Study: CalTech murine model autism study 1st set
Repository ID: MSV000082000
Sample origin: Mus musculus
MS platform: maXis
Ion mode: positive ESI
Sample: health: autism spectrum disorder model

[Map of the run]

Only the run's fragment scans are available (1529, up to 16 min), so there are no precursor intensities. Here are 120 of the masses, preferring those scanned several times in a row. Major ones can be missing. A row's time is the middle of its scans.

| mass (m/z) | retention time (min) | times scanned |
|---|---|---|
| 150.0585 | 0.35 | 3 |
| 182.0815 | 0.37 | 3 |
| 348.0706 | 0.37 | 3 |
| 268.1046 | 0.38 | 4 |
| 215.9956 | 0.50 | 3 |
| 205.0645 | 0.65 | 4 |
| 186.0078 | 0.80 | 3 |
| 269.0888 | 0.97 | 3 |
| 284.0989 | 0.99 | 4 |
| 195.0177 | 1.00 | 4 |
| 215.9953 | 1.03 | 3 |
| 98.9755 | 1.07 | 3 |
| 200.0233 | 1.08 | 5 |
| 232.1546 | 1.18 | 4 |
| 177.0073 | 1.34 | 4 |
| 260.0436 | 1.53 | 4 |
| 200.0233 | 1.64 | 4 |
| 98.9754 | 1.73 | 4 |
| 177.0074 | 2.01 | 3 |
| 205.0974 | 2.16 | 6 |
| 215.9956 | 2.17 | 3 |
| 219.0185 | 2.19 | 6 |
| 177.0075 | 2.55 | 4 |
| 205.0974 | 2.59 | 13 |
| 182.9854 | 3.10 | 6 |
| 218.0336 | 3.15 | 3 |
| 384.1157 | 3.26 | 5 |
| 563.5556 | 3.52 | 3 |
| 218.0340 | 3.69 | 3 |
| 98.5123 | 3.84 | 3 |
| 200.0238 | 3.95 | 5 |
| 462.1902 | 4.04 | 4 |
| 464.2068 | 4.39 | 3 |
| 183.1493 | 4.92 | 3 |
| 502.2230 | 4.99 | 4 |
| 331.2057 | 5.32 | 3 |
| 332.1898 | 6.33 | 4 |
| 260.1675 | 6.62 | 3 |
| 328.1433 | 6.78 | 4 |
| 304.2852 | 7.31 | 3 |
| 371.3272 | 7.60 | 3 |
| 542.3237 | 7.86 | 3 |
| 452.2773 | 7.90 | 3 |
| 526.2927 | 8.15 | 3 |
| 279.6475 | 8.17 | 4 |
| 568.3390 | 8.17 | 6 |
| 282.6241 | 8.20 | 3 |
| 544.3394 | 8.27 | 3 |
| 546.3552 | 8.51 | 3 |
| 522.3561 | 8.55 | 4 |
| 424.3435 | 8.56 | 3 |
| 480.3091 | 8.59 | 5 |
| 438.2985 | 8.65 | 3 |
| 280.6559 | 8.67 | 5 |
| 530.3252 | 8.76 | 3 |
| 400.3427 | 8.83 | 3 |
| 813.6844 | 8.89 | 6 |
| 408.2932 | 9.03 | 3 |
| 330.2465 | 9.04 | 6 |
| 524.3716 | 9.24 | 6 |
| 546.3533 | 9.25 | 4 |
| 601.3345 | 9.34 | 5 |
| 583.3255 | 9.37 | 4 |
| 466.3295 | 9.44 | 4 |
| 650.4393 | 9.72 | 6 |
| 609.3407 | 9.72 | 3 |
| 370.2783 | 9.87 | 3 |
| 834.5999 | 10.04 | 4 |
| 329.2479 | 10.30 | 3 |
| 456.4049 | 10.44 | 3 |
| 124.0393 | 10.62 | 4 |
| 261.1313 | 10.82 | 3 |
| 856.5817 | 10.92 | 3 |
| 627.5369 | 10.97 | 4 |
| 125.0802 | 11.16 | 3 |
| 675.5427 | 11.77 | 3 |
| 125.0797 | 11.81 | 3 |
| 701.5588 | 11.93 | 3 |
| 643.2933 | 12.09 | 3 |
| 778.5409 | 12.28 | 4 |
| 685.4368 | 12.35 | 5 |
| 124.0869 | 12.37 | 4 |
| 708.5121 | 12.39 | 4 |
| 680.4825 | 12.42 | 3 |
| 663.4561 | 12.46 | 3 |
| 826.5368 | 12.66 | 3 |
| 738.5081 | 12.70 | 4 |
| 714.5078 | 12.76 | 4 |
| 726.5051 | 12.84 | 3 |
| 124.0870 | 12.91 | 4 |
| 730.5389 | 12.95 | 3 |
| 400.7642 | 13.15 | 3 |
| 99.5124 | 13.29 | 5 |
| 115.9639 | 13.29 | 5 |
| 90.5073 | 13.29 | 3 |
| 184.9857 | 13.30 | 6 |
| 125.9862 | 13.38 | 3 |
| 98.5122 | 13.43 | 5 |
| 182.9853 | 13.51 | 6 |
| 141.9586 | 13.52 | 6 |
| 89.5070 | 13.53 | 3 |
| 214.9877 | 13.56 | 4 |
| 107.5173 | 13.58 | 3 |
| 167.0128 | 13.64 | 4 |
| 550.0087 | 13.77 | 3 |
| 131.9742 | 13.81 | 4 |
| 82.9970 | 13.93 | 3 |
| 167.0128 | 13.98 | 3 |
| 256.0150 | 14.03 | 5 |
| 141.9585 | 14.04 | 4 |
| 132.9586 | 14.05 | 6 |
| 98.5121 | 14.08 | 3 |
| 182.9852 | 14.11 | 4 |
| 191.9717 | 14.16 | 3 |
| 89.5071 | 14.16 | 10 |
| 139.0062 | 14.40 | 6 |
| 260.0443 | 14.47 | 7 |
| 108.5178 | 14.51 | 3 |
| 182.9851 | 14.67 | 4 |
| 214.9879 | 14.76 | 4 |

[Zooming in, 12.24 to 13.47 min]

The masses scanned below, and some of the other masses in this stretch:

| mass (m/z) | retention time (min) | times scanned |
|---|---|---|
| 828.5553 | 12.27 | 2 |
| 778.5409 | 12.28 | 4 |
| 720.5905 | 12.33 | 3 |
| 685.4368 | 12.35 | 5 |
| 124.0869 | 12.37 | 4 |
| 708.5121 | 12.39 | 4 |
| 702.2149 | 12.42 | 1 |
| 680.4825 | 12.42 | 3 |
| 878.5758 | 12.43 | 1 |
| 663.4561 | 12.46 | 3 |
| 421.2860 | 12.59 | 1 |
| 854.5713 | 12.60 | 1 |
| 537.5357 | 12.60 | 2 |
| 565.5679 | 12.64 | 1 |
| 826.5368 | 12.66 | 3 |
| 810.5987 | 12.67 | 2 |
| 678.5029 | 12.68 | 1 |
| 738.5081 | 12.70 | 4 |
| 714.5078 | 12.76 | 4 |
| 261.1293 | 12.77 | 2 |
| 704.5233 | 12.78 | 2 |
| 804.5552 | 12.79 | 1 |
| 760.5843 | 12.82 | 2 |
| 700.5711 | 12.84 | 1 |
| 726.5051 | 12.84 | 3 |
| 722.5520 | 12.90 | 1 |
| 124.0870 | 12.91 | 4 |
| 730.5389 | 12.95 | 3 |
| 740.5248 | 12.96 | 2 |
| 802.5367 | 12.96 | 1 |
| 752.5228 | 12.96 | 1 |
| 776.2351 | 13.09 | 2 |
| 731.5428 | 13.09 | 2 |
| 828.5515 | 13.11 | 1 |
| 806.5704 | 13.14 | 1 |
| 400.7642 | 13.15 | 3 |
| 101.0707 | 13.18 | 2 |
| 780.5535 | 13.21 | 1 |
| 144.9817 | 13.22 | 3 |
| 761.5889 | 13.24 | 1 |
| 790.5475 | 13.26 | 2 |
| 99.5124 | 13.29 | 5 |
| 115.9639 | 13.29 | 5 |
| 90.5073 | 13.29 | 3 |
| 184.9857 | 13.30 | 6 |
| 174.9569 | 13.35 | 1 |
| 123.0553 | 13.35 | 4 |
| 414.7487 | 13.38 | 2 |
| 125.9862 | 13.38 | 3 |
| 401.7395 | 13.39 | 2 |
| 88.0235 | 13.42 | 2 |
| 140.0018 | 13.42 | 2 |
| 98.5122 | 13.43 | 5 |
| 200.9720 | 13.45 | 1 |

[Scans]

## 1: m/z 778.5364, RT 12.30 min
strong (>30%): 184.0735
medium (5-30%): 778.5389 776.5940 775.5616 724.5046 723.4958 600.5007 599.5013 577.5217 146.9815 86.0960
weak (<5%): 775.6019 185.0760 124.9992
C44H77NO8P+; most likely C44H76NO8P as [M+H]+. No structure assigned. Estimated probability 0.92. Likely class: Glycerophospholipids.
Assigned peaks:
- 86.0960 = C5H12N+
- 184.0735 = C5H15NO4P+
- 599.5013 = C39H67O4+
- 600.5007 = C38H66NO4+
- 723.4958 = C41H72O8P+ (C3H5N lost)
- 724.5046 = C44H71NO5P+ (3 H2O lost)
- 778.5389 = C44H77NO8P+ precursor

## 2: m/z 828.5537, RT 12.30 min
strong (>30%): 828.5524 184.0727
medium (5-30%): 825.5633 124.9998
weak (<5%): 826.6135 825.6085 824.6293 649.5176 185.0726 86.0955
Level 3: PC 40:9 | C48H78NO8P | [M+H]+. Only the total of carbons and double bonds is known.
Assigned peaks:
- 86.0955 = C5H12N+
- 124.9998 = C2H6O4P+
- 184.0727 = C5H15NO4P+
- 828.5524 = C48H79NO8P+ precursor

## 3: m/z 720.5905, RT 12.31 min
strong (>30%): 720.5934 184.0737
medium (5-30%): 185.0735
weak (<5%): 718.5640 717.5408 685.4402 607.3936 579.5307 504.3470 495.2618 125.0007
Level 3: PC O-32:0 | C40H82NO7P | [M+H]+.
Assigned peaks:
- 125.0007 = C2H6O4P+
- 184.0737 = C5H15NO4P+
- 720.5934 = C40H83NO7P+ precursor

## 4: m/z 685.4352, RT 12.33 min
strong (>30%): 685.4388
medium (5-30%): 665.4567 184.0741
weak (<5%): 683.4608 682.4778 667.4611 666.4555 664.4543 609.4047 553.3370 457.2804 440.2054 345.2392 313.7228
Unassigned.

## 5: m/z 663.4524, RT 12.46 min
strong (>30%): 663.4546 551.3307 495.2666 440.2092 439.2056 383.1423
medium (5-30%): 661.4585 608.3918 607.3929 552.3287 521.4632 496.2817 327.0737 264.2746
Likely Tris(2,4-di-tert-butylphenyl)phosphate, CC(C)(C)c1ccc(OP(=O)(Oc2ccc(C(C)(C)C)cc2C(C)(C)C)Oc2ccc(C(C)(C)C)cc2C(C)(C)C)c(C(C)(C)C)c1 or a close isomer (C42H63O4P, [M+H]+). Estimated probability 0.71. Likely class: Organic phosphoric acids and derivatives.
Possible structures for C42H63O4P [M+H]+ (probability):
- 0.40 Tris(2,4-di-tert-butylphenyl)phosphate, CC(C)(C)c1ccc(OP(=O)(Oc2ccc(C(C)(C)C)cc2C(C)(C)C)Oc2ccc(C(C)(C)C)cc2C(C)(C)C)c(C(C)(C)C)c1
- 0.60 other
Assigned peaks:
- 383.1423 = C22H24O4P+
- 439.2056 = C26H32O4P+
- 440.2092 = C26H33O4P+•
- 495.2666 = C30H40O4P+
- 551.3307 = C34H48O4P+
- 607.3929 = C38H56O4P+ (C4H8 lost)
- 663.4546 = C42H64O4P+ precursor

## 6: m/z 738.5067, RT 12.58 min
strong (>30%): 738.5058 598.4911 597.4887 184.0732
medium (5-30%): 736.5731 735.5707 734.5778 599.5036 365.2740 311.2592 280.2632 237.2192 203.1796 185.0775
The ion is C41H73NO8P+. Estimated probability 1.00. Likely class: Glycerophospholipids.
Assigned peaks:
- 184.0732 = C5H15NO4P+
- 203.1796 = C15H23+
- 280.2632 = C18H34NO+
- 311.2592 = C19H35O3+
- 597.4887 = C39H65O4+
- 599.5036 = C39H67O4+
- 738.5058 = C41H73NO8P+ precursor

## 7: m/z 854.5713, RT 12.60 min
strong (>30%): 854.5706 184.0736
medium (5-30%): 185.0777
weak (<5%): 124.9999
Lipid PC 42:10 (C50H80NO8P, [M+H]+); chains and positions are not fixed. Estimated probability 0.96.
Assigned peaks:
- 184.0736 = C5H15NO4P+
- 854.5706 = C50H81NO8P+ precursor

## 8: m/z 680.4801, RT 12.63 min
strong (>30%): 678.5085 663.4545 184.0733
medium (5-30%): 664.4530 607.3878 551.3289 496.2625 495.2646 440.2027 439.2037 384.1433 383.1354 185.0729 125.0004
Appears at about the same time as scan 5, and the two masses fit one molecule, C42H63O4P, as [M+H]+ there and [M+NH4]+ here. The ion is then C42H67NO4P+.
Assigned peaks:
- 125.0004 = C2H6O4P+
- 184.0733 = C5H15NO4P+
- 439.2037 = C26H32O4P+
- 495.2646 = C30H40O4P+
- 496.2625 = C29H39NO4P+
- 551.3289 = C34H48O4P+
- 607.3878 = C38H56O4P+ (C4H11N lost)
- 663.4545 = C42H64O4P+ (NH3 lost)
- 664.4530 = C41H63NO4P+ (CH4 lost)

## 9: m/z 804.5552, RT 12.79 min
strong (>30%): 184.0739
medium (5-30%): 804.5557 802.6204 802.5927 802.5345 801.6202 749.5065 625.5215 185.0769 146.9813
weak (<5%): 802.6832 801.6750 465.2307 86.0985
C46H79NO8P+; most likely C46H78NO8P as [M+H]+. No structure assigned. A better scan would help confirm this. Estimated probability 0.84.
Assigned peaks:
- 184.0739 = C5H15NO4P+
- 749.5065 = C43H74O8P+ (C3H5N lost)
- 804.5557 = C46H79NO8P+ precursor

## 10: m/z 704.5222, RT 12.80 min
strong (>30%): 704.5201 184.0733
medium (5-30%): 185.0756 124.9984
[M+H]+ of PC 30:1, C38H74NO8P (rule-based lipid annotation).
Assigned peaks:
- 184.0733 = C5H15NO4P+
- 704.5201 = C38H75NO8P+ precursor

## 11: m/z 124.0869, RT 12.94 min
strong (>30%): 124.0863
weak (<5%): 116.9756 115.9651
The ion is C6H10N3+. A better scan would help confirm this.

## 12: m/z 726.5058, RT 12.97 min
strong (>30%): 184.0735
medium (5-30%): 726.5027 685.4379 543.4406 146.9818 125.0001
Appears at about the same time as scan 10, and together they fit one molecule, C38H74NO8P, as [M+H]+ there and [M+Na]+ here. Without that clue: Likely the lipid PC 32:4 (C40H72NO8P, [M+H]+). Estimated probability 0.72.
Assigned peaks:
- 125.0001 = C2H6O4P+
- 184.0735 = C5H15NO4P+
- 543.4406 = C35H59O4+
- 726.5027 = C40H73NO8P+ precursor

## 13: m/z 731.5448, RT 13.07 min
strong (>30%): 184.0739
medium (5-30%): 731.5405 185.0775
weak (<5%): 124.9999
Likely the lipid PC 32:2 (C40H76NO8P, [M+H]+). What was isolated is the M+1 isotope of that ion. Estimated probability 0.80.

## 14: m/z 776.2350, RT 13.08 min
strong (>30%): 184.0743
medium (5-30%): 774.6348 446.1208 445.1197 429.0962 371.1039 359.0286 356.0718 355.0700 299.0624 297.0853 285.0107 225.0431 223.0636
Reads as siloxane background ion. A better scan would help confirm this. Estimated probability 0.93.

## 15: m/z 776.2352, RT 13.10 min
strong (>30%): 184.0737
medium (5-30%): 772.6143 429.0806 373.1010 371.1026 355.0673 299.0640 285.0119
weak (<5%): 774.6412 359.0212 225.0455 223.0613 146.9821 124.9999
Reads as siloxane background ion. A better scan would help confirm this. Estimated probability 0.93.

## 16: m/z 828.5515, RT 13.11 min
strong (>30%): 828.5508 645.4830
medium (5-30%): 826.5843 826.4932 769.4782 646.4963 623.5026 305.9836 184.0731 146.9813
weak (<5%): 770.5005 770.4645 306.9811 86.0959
A weak lead: PC 38:6, C46H80NO8P, [M+Na]+. Estimated probability 0.62.
Assigned peaks:
- 86.0959 = C5H12N+
- 146.9813 = C2H5NaO4P+
- 769.4782 = C43H71NaO8P+ (C3H9N lost)
- 828.5508 = C46H80NNaO8P+ precursor

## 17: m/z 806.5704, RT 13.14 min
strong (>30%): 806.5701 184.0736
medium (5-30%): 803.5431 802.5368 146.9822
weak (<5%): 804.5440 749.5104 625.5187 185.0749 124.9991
Elutes with scan 16, and the two masses fit one molecule, C46H80NO8P, as [M+Na]+ there and [M+H]+ here. So this ion is probably C46H81NO8P+.
Assigned peaks:
- 184.0736 = C5H15NO4P+
- 806.5701 = C46H81NO8P+ precursor

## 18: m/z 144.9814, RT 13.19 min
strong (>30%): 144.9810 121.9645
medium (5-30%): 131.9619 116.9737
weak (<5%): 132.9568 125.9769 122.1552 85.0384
Reads as inorganic or metal-containing ion. Estimated probability 0.80.

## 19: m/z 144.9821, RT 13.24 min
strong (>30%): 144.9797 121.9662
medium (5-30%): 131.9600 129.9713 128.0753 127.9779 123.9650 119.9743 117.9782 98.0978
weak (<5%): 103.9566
Reads as inorganic or metal-containing ion. Estimated probability 0.80.

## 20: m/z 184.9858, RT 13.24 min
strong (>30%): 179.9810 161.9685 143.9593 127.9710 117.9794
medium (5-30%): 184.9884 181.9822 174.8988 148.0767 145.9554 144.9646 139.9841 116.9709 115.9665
Reads as inorganic or metal-containing ion. Estimated probability 0.80.

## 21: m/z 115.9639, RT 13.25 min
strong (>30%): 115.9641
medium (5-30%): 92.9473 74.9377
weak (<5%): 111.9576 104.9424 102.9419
Reads as inorganic or metal-containing ion. A better scan would help confirm this. Estimated probability 0.78.

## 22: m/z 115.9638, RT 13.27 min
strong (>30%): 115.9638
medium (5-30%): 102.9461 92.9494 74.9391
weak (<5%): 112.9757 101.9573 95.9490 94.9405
Reads as inorganic or metal-containing ion. Estimated probability 0.80.

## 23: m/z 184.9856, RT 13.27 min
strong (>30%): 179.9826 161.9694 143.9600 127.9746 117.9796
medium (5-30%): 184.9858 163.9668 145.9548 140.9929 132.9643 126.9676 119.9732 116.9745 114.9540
Reads as inorganic or metal-containing ion. Estimated probability 0.80.

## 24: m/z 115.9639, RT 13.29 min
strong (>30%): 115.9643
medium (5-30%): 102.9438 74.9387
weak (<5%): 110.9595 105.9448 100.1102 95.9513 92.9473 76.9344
Reads as inorganic or metal-containing ion. Estimated probability 0.80.

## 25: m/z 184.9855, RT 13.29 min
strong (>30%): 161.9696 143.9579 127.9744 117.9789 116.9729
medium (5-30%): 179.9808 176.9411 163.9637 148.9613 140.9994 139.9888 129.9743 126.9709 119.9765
Reads as inorganic or metal-containing ion. Estimated probability 0.80.

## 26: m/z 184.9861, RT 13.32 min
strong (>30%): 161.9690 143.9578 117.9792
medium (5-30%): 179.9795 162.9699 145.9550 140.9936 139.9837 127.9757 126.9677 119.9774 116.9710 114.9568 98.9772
Reads as inorganic or metal-containing ion. Estimated probability 0.80.

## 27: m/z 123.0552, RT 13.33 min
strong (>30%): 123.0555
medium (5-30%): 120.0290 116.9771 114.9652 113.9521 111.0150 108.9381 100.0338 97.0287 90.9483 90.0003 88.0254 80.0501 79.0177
C6H7N2O+; most likely C6H6N2O as [M+H]+. No structure assigned.

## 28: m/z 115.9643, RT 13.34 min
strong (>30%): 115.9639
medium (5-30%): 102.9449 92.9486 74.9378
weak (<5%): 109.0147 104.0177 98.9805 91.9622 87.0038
Likely nickel adduct ion: NiC2H4NO+. Estimated probability 0.58.

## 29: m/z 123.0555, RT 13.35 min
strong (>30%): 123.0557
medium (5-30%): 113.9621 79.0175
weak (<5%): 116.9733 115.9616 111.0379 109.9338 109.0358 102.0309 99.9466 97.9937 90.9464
Best ion formula, uncertain: C6H7N2O+.

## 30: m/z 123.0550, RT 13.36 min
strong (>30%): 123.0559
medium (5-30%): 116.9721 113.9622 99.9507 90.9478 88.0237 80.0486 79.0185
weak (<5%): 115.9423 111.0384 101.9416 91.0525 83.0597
Best ion formula, uncertain: C6H7N2O+.

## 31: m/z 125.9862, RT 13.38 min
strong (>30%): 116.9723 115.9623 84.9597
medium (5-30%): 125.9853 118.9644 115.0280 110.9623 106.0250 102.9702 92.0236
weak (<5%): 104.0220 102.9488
Reads as inorganic or metal-containing ion. Estimated probability 0.80.

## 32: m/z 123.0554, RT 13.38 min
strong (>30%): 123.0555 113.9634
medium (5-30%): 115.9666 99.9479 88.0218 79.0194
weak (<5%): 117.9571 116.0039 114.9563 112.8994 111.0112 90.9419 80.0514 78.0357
Best ion formula, uncertain: C6H7N2O+.

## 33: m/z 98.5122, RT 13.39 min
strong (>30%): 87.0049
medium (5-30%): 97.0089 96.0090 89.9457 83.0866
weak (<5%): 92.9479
Not annotated.

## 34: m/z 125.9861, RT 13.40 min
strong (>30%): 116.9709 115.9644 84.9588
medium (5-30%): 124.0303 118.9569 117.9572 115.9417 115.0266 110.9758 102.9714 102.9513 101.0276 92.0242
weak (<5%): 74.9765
Reads as inorganic or metal-containing ion. Estimated probability 0.80.

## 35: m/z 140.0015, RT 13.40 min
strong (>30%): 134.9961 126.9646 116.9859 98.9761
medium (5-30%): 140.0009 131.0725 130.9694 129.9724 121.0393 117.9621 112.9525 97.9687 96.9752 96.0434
Reads as inorganic or metal-containing ion. A better scan would help confirm this. Estimated probability 0.76.

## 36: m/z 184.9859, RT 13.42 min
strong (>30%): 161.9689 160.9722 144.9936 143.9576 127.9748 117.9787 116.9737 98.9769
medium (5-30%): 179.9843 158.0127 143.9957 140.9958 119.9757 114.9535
Reads as inorganic or metal-containing ion. A better scan would help confirm this. Estimated probability 0.67.

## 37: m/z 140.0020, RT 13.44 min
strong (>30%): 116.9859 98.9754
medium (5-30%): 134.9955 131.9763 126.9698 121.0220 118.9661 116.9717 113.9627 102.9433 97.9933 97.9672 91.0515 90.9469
Reads as inorganic or metal-containing ion. Estimated probability 0.80.

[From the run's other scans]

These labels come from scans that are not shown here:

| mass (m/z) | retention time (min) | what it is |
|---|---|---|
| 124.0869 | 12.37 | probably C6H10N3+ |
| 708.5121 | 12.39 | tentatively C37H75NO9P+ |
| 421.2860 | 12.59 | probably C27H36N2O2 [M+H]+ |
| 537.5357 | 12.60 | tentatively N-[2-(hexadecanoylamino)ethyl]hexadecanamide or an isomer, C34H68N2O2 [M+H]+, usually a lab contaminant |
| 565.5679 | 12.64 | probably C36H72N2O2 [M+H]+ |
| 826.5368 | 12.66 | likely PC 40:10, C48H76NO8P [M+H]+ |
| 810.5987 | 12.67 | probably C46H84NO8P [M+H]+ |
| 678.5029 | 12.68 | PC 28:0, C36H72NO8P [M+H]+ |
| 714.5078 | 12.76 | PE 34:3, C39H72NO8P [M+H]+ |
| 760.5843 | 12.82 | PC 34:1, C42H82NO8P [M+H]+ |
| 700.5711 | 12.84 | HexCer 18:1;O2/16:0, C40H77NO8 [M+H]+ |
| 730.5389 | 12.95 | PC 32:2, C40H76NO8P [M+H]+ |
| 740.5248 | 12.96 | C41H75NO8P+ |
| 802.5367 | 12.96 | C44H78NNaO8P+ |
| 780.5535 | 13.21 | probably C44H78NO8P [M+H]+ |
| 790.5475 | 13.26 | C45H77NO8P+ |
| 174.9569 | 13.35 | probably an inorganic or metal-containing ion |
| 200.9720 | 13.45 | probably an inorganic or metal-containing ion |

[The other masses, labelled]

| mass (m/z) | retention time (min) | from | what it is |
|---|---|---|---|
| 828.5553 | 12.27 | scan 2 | PC 40:9, C48H78NO8P [M+H]+ |
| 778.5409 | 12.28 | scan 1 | probably C44H76NO8P [M+H]+ |
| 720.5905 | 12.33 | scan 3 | PC O-32:0, C40H82NO7P [M+H]+ |
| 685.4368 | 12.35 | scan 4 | unassigned |
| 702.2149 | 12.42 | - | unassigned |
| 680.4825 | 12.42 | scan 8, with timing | probably [M+NH4]+ of the molecule that gives 663.4561 (likely Tris(2,4-di-tert-butylphenyl)phosphate or an isomer), usually a lab contaminant |
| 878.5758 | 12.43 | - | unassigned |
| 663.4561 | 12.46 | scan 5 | likely Tris(2,4-di-tert-butylphenyl)phosphate or an isomer, C42H63O4P [M+H]+, usually a lab contaminant |
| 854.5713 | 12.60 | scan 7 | PC 42:10, C50H80NO8P [M+H]+ |
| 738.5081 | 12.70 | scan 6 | C41H73NO8P+ |
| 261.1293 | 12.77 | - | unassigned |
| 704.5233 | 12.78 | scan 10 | PC 30:1, C38H74NO8P [M+H]+ |
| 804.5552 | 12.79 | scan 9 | probably C46H78NO8P [M+H]+ |
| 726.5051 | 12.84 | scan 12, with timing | likely PC 32:4, C40H72NO8P [M+H]+, though it may just be [M+Na]+ of the molecule that gives 704.5233 (PC 30:1) |
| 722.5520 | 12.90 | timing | probably [M+Na]+ of the molecule that gives 700.5711 (HexCer 18:1;O2/16:0) |
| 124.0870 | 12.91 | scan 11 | probably C6H10N3+ |
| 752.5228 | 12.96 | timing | probably [M+Na]+ of the molecule that gives 730.5389 (PC 32:2) |
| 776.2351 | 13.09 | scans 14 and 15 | probably a siloxane background ion |
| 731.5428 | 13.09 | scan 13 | perhaps an isotope peak of C40H77NO8P+ |
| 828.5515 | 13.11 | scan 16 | tentatively PC 38:6, C46H80NO8P [M+Na]+ |
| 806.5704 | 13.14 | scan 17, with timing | probably [M+H]+ of the molecule that gives 828.5515 (tentatively PC 38:6) |
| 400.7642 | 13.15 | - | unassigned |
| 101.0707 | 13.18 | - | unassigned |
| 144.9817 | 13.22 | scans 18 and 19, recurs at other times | probably an inorganic or metal-containing ion (perhaps background, or a peak's tail) |
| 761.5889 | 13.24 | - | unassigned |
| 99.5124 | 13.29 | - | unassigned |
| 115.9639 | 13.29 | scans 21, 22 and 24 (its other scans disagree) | probably an inorganic or metal-containing ion |
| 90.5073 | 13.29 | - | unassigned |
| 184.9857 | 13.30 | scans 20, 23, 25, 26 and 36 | probably an inorganic or metal-containing ion |
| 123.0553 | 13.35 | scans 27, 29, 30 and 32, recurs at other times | probably C6H6N2O [M+H]+ (perhaps background, or a peak's tail) |
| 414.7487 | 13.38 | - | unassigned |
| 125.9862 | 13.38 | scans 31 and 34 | probably an inorganic or metal-containing ion |
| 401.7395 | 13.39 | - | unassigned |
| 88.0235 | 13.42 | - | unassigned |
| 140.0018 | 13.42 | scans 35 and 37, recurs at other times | probably an inorganic or metal-containing ion (perhaps background, or a peak's tail) |
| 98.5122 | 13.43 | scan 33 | unassigned |

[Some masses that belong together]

- At 12.46 min, 2 masses probably come from one molecule, likely Tris(2,4-di-tert-butylphenyl)phosphate or an isomer (C42H63O4P), usually a lab contaminant: 663.4561 [M+H]+ and 680.4825 [M+NH4]+.
- At 12.84 min, 2 masses probably come from one molecule, HexCer 18:1;O2/16:0 (C40H77NO8): 700.5711 [M+H]+ and 722.5520 [M+Na]+.
- At 12.95 min, 2 masses probably come from one molecule, PC 32:2 (C40H76NO8P): 730.5389 [M+H]+ and 752.5228 [M+Na]+.
- At 13.11 min, 2 masses probably come from one molecule, tentatively PC 38:6 (C46H80NO8P): 828.5515 [M+Na]+ and 806.5704 [M+H]+.